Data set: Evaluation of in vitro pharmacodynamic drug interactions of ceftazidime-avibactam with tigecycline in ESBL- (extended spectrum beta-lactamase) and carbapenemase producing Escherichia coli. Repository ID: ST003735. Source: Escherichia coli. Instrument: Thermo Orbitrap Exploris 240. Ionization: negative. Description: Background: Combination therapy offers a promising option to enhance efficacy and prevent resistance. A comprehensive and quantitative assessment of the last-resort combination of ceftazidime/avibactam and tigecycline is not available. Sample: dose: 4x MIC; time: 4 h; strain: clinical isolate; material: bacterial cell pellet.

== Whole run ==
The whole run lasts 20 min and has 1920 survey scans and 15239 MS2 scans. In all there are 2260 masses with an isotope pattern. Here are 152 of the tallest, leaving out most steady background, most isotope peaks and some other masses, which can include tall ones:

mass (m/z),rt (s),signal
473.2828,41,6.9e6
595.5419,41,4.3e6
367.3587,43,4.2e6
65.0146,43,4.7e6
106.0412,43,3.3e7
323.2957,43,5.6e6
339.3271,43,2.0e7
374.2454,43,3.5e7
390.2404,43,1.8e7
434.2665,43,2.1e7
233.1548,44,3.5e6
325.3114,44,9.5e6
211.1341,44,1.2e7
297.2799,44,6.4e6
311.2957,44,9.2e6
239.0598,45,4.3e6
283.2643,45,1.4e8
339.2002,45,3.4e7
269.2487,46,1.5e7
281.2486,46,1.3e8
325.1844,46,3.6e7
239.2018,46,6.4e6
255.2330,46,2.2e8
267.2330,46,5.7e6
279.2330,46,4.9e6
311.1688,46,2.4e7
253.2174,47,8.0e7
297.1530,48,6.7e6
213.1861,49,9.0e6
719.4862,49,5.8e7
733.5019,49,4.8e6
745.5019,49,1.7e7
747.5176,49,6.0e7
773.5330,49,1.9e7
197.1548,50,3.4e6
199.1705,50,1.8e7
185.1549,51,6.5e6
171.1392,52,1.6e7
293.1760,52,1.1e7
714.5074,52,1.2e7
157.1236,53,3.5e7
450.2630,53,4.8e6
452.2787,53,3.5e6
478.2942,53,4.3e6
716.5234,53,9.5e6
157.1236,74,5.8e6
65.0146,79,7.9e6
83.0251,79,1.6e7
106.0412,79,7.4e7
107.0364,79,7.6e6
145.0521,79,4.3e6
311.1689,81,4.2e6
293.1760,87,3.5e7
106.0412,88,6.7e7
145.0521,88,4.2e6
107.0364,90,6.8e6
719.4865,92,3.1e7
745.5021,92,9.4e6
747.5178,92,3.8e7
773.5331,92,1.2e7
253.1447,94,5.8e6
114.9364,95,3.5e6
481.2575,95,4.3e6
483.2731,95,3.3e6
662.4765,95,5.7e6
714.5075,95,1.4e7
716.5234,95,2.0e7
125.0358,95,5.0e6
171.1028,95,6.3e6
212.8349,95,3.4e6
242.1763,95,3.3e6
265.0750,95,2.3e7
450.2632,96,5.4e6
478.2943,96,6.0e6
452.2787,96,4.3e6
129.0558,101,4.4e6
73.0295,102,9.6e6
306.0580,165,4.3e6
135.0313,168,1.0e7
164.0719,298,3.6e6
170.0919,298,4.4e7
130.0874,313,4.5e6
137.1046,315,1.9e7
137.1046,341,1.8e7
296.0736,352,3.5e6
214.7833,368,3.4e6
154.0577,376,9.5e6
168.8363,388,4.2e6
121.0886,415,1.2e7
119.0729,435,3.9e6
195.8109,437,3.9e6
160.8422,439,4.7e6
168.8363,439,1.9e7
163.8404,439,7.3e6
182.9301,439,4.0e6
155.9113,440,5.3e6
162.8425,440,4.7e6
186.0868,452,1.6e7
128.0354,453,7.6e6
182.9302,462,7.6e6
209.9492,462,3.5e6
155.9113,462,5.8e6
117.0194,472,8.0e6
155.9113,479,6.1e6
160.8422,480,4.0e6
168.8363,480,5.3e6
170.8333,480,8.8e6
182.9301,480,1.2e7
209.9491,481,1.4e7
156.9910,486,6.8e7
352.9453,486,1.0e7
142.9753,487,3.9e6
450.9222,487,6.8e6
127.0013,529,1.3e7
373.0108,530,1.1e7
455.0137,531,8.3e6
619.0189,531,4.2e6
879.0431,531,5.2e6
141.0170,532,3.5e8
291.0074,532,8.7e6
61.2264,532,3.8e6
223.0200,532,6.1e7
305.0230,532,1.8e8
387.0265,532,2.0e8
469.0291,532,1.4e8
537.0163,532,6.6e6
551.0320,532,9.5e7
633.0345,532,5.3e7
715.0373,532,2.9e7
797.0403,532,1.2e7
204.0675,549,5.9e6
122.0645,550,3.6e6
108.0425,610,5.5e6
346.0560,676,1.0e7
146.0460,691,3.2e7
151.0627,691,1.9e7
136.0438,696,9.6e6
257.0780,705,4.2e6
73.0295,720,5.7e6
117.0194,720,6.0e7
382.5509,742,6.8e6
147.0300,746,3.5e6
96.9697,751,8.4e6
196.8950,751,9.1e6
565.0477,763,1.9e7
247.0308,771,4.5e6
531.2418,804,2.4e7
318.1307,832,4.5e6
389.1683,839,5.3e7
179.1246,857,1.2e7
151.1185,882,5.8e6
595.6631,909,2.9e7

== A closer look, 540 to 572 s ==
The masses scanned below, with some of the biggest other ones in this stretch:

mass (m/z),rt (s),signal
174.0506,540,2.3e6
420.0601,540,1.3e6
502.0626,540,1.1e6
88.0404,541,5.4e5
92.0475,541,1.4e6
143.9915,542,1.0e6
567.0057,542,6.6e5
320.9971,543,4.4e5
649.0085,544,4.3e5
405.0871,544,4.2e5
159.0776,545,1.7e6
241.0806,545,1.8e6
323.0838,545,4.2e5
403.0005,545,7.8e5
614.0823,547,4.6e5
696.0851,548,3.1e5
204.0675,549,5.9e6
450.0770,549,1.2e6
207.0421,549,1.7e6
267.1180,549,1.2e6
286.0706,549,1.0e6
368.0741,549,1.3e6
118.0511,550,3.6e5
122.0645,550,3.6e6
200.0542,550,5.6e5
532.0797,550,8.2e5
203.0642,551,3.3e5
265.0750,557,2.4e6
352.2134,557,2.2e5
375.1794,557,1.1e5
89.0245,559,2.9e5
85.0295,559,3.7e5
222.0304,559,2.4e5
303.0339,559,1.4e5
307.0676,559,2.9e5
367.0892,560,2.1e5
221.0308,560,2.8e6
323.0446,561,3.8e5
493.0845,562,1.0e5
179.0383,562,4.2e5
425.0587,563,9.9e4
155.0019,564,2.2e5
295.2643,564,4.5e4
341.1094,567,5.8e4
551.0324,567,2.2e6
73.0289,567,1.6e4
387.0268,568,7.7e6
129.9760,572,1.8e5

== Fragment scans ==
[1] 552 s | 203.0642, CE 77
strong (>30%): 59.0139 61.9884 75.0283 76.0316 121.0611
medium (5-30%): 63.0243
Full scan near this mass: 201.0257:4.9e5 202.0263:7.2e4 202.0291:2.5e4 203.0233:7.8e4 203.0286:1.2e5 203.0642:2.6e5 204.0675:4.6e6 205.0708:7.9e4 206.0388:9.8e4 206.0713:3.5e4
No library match. Formula: undetermined.

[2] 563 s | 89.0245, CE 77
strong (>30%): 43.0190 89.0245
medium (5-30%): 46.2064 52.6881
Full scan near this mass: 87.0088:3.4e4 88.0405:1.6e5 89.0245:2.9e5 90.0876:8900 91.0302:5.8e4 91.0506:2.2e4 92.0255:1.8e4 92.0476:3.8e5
Ion formula C3H5O3-; adduct and structure open. This scan alone may not settle the call. (p = 0.98).
Assigned peaks: 43.0190 C2H3O- (loss of CH2O2); 89.0245 precursor

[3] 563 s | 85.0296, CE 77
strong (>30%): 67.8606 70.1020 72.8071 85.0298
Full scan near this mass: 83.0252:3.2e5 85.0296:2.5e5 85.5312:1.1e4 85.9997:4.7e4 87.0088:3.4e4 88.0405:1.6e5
Ion formula C4H5O2-; adduct and structure open. This scan alone may not settle the call. Some main peaks are unassigned, so the spectrum may be mixed.

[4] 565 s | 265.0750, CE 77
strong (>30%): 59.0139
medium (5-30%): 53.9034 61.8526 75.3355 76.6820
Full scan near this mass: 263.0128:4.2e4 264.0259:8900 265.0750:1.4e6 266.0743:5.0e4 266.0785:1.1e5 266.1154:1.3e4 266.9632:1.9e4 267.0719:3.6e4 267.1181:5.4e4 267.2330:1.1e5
Tentative composition C10H17O6S-. This scan alone may not settle the call. (p = 0.86).
Assigned peaks: 59.0139 C2H3O2-

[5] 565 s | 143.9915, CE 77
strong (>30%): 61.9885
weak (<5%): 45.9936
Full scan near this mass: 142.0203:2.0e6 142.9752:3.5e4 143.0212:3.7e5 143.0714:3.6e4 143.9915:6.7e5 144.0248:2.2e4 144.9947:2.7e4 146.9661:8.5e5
Reads as salt cluster ion (C2H3NO5Na-). This scan alone may not settle the call. (p = 0.95)

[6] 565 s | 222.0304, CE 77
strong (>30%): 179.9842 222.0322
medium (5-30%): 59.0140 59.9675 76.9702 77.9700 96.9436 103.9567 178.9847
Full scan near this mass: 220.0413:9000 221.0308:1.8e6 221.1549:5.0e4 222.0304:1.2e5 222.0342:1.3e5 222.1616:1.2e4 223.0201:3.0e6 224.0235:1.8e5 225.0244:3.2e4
Reads as inorganic or metal-containing ion. (p = 0.80) The spectrum may be mixed.

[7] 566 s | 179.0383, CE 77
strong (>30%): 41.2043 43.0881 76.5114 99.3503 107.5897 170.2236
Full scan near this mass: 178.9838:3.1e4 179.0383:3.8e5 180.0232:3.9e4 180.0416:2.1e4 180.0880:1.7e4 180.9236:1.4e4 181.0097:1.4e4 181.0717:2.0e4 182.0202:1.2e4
Tentative composition C6H11O4S-. This scan alone may not settle the call. Some main peaks are unassigned, so the spectrum may be mixed.

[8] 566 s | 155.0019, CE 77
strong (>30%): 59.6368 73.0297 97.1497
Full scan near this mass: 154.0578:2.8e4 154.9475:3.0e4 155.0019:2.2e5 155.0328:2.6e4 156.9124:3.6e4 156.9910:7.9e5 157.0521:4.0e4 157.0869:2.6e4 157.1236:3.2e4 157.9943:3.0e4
Tentative composition C3H7O5S-. This scan alone may not settle the call.

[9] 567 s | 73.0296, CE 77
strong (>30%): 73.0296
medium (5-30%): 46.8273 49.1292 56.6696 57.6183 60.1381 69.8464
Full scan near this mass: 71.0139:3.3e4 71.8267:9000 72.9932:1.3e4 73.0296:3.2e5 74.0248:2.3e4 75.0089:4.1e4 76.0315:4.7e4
Ion formula C3H5O2-; adduct and structure open. This scan alone may not settle the call.

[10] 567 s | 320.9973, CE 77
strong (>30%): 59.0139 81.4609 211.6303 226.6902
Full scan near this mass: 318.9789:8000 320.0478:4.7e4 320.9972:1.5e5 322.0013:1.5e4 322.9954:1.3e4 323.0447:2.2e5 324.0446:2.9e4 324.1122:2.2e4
Reads as salt cluster ion (C8H12O8Na2K-). This scan alone may not settle the call. (p = 0.95)

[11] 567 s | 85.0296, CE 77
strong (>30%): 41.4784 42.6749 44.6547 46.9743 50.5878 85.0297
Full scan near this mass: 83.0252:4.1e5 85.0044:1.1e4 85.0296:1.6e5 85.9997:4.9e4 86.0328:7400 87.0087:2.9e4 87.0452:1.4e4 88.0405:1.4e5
Ion formula C4H5O2-; adduct and structure open. This scan alone may not settle the call. Some main peaks are unassigned, so the spectrum may be mixed.

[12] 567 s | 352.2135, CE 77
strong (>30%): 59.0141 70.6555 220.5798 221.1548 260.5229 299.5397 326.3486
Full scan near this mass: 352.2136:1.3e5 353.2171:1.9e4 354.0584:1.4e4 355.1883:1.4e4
Tentative composition C19H30NO5-. This scan alone may not settle the call. Some main peaks are unassigned, so the spectrum may be mixed.

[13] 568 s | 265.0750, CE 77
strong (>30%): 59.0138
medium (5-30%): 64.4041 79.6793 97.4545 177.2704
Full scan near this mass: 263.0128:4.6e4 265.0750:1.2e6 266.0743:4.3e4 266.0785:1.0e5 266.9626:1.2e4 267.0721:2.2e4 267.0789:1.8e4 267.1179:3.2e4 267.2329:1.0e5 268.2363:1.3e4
Tentative composition C10H17O6S-. This scan alone may not settle the call. (p = 0.75).
Assigned peaks: 59.0138 C2H3O2-

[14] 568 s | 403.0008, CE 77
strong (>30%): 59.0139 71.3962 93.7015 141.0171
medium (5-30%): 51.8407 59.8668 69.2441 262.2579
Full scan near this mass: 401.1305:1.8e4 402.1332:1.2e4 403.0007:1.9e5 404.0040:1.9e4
Reads as salt cluster ion (C10H15O10Na3K-). This scan alone may not settle the call. (p = 0.94)

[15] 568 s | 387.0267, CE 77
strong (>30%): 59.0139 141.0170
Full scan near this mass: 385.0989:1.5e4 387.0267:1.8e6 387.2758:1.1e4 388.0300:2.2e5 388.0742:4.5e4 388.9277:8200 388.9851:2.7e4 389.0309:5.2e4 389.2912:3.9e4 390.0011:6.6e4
Reads as salt cluster ion (C10H15O10Na4-). (p = 0.95)

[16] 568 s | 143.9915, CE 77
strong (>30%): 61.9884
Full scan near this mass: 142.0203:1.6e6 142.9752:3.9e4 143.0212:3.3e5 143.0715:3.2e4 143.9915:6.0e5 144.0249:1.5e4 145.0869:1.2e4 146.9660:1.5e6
Reads as salt cluster ion (C2H3NO5Na-). (p = 0.97)

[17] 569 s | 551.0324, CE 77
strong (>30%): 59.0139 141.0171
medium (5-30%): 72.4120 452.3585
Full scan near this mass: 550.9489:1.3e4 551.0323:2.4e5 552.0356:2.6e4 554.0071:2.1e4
Reads as salt cluster ion (C14H21O14Na6-). This scan alone may not settle the call. (p = 0.92)

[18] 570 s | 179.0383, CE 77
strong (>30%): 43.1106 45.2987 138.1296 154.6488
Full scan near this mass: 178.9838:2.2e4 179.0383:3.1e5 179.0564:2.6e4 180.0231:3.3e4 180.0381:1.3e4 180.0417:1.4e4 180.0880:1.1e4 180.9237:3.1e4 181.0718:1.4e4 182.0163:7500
Tentative composition C6H11O4S-. This scan alone may not settle the call. Some main peaks are unassigned, so the spectrum may be mixed.

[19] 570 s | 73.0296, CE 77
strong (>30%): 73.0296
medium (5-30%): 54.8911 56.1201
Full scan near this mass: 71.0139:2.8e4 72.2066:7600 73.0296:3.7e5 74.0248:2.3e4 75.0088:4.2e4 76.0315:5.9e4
Tentative composition C3H5O2-. This scan alone may not settle the call.

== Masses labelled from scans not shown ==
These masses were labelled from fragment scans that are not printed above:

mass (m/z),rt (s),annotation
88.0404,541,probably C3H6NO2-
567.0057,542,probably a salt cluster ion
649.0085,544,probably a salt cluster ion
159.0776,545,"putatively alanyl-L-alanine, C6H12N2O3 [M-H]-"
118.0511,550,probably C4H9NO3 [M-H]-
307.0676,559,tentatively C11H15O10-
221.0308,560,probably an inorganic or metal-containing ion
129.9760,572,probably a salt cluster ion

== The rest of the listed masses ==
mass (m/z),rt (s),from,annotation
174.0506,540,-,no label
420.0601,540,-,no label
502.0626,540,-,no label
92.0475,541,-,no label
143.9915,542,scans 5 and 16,probably a salt cluster ion
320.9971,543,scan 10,probably a salt cluster ion
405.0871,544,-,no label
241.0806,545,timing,probably [M-H+CH3COONa]- of the molecule that gives 159.0776 (putatively alanyl-L-alanine)
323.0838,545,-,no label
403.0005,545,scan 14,probably a salt cluster ion
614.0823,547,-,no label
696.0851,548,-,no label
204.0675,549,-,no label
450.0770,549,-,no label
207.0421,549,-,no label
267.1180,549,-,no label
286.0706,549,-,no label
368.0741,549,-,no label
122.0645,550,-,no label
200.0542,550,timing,probably [M-H+CH3COONa]- of the molecule that gives 118.0511 (C4H9NO3)
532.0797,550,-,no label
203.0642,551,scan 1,no label
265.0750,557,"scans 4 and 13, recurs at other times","tentatively C10H17O6S- (perhaps background, or a peak's tail)"
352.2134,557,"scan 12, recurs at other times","tentatively C19H30NO5- (the spectrum may be mixed) (perhaps background, or a peak's tail)"
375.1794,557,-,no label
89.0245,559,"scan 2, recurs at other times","probably C3H5O3- (perhaps background, or a peak's tail)"
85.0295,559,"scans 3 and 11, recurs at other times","probably C4H5O2- (the spectrum may be mixed) (perhaps background, or a peak's tail)"
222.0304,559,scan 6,probably an inorganic or metal-containing ion
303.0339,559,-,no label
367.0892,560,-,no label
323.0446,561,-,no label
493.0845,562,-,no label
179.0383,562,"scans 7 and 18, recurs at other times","tentatively C6H11O4S- (the spectrum may be mixed) (perhaps background, or a peak's tail)"
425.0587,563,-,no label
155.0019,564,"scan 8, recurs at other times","tentatively C3H7O5S- (perhaps background, or a peak's tail)"
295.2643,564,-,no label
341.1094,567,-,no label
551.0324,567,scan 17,probably a salt cluster ion
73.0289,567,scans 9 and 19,probably C3H5O2-
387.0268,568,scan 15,probably a salt cluster ion

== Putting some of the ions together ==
- At 545 s, 2 masses probably come from one molecule, putatively alanyl-L-alanine (C6H12N2O3): 159.0776 [M-H]- and 241.0806 [M-H+CH3COONa]-.
- At 550 s, 2 masses probably come from one molecule, C4H9NO3: 118.0511 [M-H]- and 200.0542 [M-H+CH3COONa]-.